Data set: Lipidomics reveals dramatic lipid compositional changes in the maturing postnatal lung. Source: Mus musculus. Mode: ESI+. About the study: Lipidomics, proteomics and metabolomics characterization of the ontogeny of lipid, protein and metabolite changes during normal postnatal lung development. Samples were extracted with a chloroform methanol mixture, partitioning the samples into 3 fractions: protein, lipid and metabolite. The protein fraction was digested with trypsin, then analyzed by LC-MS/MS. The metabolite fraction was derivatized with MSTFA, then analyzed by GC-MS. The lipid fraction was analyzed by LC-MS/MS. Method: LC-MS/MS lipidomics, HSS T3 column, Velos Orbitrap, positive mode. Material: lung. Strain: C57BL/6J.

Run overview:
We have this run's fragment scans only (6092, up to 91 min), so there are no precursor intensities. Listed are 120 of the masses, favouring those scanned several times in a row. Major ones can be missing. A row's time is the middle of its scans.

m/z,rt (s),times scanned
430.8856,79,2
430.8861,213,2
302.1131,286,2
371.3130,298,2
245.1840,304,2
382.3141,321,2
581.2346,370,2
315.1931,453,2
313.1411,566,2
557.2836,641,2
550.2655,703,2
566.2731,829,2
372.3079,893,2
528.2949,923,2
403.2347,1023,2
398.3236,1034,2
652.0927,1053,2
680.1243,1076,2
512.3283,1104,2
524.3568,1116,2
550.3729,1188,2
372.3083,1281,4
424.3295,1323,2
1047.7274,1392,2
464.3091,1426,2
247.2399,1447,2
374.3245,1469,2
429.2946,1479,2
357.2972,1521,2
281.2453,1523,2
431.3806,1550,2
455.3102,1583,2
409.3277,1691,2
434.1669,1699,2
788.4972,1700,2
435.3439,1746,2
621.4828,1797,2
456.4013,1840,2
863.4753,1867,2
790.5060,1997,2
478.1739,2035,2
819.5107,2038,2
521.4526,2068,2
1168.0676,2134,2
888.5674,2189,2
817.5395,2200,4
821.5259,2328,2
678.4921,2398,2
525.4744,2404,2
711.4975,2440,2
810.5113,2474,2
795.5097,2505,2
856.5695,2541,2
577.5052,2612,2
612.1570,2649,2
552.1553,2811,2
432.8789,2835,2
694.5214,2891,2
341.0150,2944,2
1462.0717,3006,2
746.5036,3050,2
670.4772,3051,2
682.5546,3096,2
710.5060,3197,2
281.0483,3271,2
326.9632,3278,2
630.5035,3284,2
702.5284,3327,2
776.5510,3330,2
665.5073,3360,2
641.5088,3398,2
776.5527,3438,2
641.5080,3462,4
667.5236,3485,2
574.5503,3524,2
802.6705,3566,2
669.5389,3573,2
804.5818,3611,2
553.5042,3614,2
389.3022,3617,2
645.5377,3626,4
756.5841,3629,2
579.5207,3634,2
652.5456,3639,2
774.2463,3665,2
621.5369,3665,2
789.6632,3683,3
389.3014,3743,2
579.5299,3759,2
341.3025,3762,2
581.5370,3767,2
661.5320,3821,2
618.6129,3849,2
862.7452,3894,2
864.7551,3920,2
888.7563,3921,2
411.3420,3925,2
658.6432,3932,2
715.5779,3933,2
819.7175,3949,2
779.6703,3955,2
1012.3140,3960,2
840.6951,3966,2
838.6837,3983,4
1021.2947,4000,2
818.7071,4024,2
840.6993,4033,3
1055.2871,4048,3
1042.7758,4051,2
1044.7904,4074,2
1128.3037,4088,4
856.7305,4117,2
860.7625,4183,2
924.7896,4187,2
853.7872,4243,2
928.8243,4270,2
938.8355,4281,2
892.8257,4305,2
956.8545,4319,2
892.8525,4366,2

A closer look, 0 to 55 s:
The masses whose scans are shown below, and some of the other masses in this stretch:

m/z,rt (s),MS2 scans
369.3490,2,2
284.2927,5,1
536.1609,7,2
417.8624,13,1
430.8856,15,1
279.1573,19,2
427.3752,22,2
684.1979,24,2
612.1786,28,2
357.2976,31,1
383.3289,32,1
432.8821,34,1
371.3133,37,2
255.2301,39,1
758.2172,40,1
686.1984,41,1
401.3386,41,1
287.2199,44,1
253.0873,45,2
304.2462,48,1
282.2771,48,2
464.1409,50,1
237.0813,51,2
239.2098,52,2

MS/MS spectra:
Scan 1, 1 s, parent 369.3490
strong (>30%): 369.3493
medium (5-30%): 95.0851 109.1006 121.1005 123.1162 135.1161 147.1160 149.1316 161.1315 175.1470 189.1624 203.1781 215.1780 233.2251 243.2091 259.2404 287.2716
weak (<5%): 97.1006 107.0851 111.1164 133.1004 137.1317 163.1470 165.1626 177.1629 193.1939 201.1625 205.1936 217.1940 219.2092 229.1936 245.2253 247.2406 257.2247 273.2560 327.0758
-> Composition C27H45+; not identified further. Confidence 1.00. Likely class: Steroids and steroid derivatives.
Fragment ions: 369.3493 C27H45+ precursor | 287.2716 C21H35+ (C6H10 lost) | 273.2560 C20H33+ (C7H12 lost) | 259.2404 C19H31+ | 257.2247 C19H29+ | 247.2406 C18H31+ | 245.2253 C18H29+ | 243.2091 C18H27+ | 233.2251 C17H29+ | 229.1936 C17H25+ | 219.2092 C16H27+ | 217.1940 C16H25+ | 215.1780 C16H23+ | 205.1936 C15H25+ | 203.1781 C15H23+ | 201.1625 C15H21+ | 193.1939 C14H25+ | 189.1624 C14H21+ | 177.1629 C13H21+ | 175.1470 C13H19+ | 165.1626 C12H21+ | 163.1470 C12H19+ | 161.1315 C12H17+ | 149.1316 C11H17+ | 147.1160 C11H15+ | 137.1317 C10H17+ | 135.1161 C10H15+ | 133.1004 C10H13+ | 123.1162 C9H15+ | 121.1005 C9H13+ | 111.1164 C8H15+ | 109.1006 C8H13+ | 107.0851 C8H11+ | 97.1006 C7H13+ | 95.0851 C7H11+

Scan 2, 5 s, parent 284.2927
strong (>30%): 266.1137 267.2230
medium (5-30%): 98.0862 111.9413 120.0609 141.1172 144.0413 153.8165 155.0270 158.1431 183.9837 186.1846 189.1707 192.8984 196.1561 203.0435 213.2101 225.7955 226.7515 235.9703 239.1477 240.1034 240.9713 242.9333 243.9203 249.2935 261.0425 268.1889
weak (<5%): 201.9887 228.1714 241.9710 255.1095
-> Best ion formula, uncertain: C18H38NO+. Much of the strong signal is not assigned to this ion.

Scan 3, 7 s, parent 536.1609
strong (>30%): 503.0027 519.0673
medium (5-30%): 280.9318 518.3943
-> Reads as siloxane background ion. This scan alone may not settle the call. Confidence 0.93.

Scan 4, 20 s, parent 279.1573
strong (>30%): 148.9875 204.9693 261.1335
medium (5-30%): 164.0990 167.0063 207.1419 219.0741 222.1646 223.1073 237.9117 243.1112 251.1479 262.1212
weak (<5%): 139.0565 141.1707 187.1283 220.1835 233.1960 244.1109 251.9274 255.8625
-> Best ion formula, uncertain: C16H23O4+. This scan alone may not settle the call. Much of the strong signal is not assigned to this ion.

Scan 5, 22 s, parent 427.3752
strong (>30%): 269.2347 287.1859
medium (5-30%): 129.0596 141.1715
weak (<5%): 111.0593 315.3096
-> Composition C26H51O4+; not identified further. This scan alone may not settle the call. Much of the strong signal is not assigned to this ion.

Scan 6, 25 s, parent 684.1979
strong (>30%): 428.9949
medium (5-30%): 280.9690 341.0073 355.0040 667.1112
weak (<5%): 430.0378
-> Reads as siloxane background ion. This scan alone may not settle the call. Confidence 0.93.

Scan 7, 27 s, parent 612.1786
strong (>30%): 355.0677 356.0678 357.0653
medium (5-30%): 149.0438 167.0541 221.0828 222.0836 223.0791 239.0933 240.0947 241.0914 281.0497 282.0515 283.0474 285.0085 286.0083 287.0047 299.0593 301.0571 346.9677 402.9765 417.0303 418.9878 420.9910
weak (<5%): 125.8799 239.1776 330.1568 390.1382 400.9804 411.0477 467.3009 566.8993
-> Reads as siloxane background ion. This scan alone may not settle the call. Confidence 0.93.

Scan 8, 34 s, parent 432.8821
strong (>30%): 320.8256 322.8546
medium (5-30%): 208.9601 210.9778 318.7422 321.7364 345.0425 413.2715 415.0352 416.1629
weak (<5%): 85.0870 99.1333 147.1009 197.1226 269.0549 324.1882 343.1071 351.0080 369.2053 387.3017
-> Reads as inorganic or metal-containing ion. This scan alone may not settle the call. Confidence 0.75.

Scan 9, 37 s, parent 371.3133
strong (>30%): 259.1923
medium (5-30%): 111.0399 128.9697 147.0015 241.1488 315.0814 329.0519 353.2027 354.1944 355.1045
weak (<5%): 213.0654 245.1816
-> Composition C22H43O4+; not identified further. This scan alone may not settle the call. Much of the strong signal is not assigned to this ion.

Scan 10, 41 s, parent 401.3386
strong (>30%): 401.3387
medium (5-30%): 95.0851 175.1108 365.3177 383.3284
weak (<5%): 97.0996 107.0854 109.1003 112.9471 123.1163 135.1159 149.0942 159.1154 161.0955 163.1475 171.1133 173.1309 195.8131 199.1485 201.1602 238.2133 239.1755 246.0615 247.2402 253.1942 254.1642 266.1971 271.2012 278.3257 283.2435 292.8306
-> Composition C27H45O2+; not identified further. Confidence 1.00.
Fragment ions: 401.3387 C27H45O2+ precursor | 383.3284 C27H43O+ (H2O lost) | 365.3177 C27H41+ (2 H2O lost) | 247.2402 C18H31+ | 175.1108 C12H15O+ | 173.1309 C13H17+ | 163.1475 C12H19+ | 161.0955 C11H13O+ | 159.1154 C12H15+ | 135.1159 C10H15+ | 123.1163 C9H15+ | 109.1003 C8H13+ | 107.0854 C8H11+ | 95.0851 C7H11+

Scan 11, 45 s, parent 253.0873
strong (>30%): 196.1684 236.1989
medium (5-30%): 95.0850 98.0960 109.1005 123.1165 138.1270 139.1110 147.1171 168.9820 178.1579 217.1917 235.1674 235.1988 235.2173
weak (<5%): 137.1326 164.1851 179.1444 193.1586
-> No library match. No confident formula. Small ions: 139.1110 C9H15O+, 123.1165 C9H15+, 109.1005 C8H13+, 95.0850 C7H11+.

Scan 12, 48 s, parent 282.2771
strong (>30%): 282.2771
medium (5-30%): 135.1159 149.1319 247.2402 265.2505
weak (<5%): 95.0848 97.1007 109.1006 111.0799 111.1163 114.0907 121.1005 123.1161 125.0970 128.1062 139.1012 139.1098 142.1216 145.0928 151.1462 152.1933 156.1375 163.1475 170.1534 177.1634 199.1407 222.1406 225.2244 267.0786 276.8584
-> Level 3: C18H35NO | [M+H]+ | FA 18:1 amide or isomer.
Fragment ions: 282.2771 C18H36NO+ precursor | 265.2505 C18H33O+ (NH3 lost) | 247.2402 C18H31+ (H2O + NH3 lost) | 170.1534 C10H20NO+ | 156.1375 C9H18NO+ | 149.1319 C11H17+ | 142.1216 C8H16NO+ | 135.1159 C10H15+ | 128.1062 C7H14NO+ | 123.1161 C9H15+ | 121.1005 C9H13+ | 114.0907 C6H12NO+ | 111.1163 C8H15+ | 111.0799 C7H11O+ | 109.1006 C8H13+ | 97.1007 C7H13+ | 95.0848 C7H11+

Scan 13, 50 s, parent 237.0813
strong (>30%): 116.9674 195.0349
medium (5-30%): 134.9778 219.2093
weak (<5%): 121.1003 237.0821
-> Reads as inorganic or metal-containing ion. Confidence 0.93.

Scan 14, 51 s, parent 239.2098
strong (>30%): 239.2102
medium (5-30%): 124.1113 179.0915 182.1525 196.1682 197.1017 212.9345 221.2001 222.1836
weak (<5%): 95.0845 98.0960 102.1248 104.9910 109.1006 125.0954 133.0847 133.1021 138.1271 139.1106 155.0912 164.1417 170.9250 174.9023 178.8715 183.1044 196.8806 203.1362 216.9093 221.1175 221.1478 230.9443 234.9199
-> Composition C14H27N2O+; not identified further. Confidence 0.95.
Fragment ions: 239.2102 C14H27N2O+ precursor | 222.1836 C14H24NO+ (NH3 lost) | 221.2001 C14H25N2+ (H2O lost) | 196.1682 C12H22NO+ (C2H5N lost) | 182.1525 C11H20NO+ (C3H7N lost) | 164.1417 C11H18N+ (C3H9NO lost) | 139.1106 C9H15O+ | 138.1271 C9H16N+ | 125.0954 C8H13O+ | 124.1113 C8H14N+ | 109.1006 C8H13+ | 98.0960 C6H12N+ | 95.0845 C7H11+

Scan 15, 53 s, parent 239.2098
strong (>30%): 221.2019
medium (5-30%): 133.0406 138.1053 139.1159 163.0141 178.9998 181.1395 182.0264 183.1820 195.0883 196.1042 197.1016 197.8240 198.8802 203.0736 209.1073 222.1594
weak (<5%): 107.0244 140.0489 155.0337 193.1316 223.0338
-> Composition C14H27N2O+; not identified further. This scan alone may not settle the call.

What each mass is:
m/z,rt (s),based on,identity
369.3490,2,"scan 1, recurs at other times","C27H45+ (perhaps background, or a peak's tail)"
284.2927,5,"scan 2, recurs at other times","tentatively C18H38NO+ (the spectrum may be mixed) (perhaps background, or a peak's tail)"
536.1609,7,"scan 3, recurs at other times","probably a siloxane background ion (perhaps background, or a peak's tail)"
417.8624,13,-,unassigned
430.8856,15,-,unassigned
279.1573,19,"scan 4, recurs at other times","tentatively C16H23O4+ (the spectrum may be mixed) (perhaps background, or a peak's tail)"
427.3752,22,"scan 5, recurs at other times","probably C26H51O4+ (the spectrum may be mixed) (perhaps background, or a peak's tail)"
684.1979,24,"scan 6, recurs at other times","probably a siloxane background ion (perhaps background, or a peak's tail)"
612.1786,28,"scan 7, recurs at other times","probably a siloxane background ion (perhaps background, or a peak's tail)"
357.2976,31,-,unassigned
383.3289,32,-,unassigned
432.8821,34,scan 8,probably an inorganic or metal-containing ion
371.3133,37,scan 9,probably C22H43O4+ (the spectrum may be mixed)
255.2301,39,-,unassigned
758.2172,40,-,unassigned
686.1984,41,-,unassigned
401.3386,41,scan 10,C27H45O2+
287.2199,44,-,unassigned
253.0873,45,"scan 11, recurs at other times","unassigned (perhaps background, or a peak's tail)"
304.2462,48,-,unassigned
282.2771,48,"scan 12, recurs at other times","tentatively FA 18:1 amide or an isomer, C18H35NO [M+H]+, usually a lab contaminant (perhaps background, or a peak's tail)"
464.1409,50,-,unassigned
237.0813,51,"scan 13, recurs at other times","probably an inorganic or metal-containing ion (perhaps background, or a peak's tail)"
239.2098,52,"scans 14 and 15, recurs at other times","C14H27N2O+ (perhaps background, or a peak's tail)"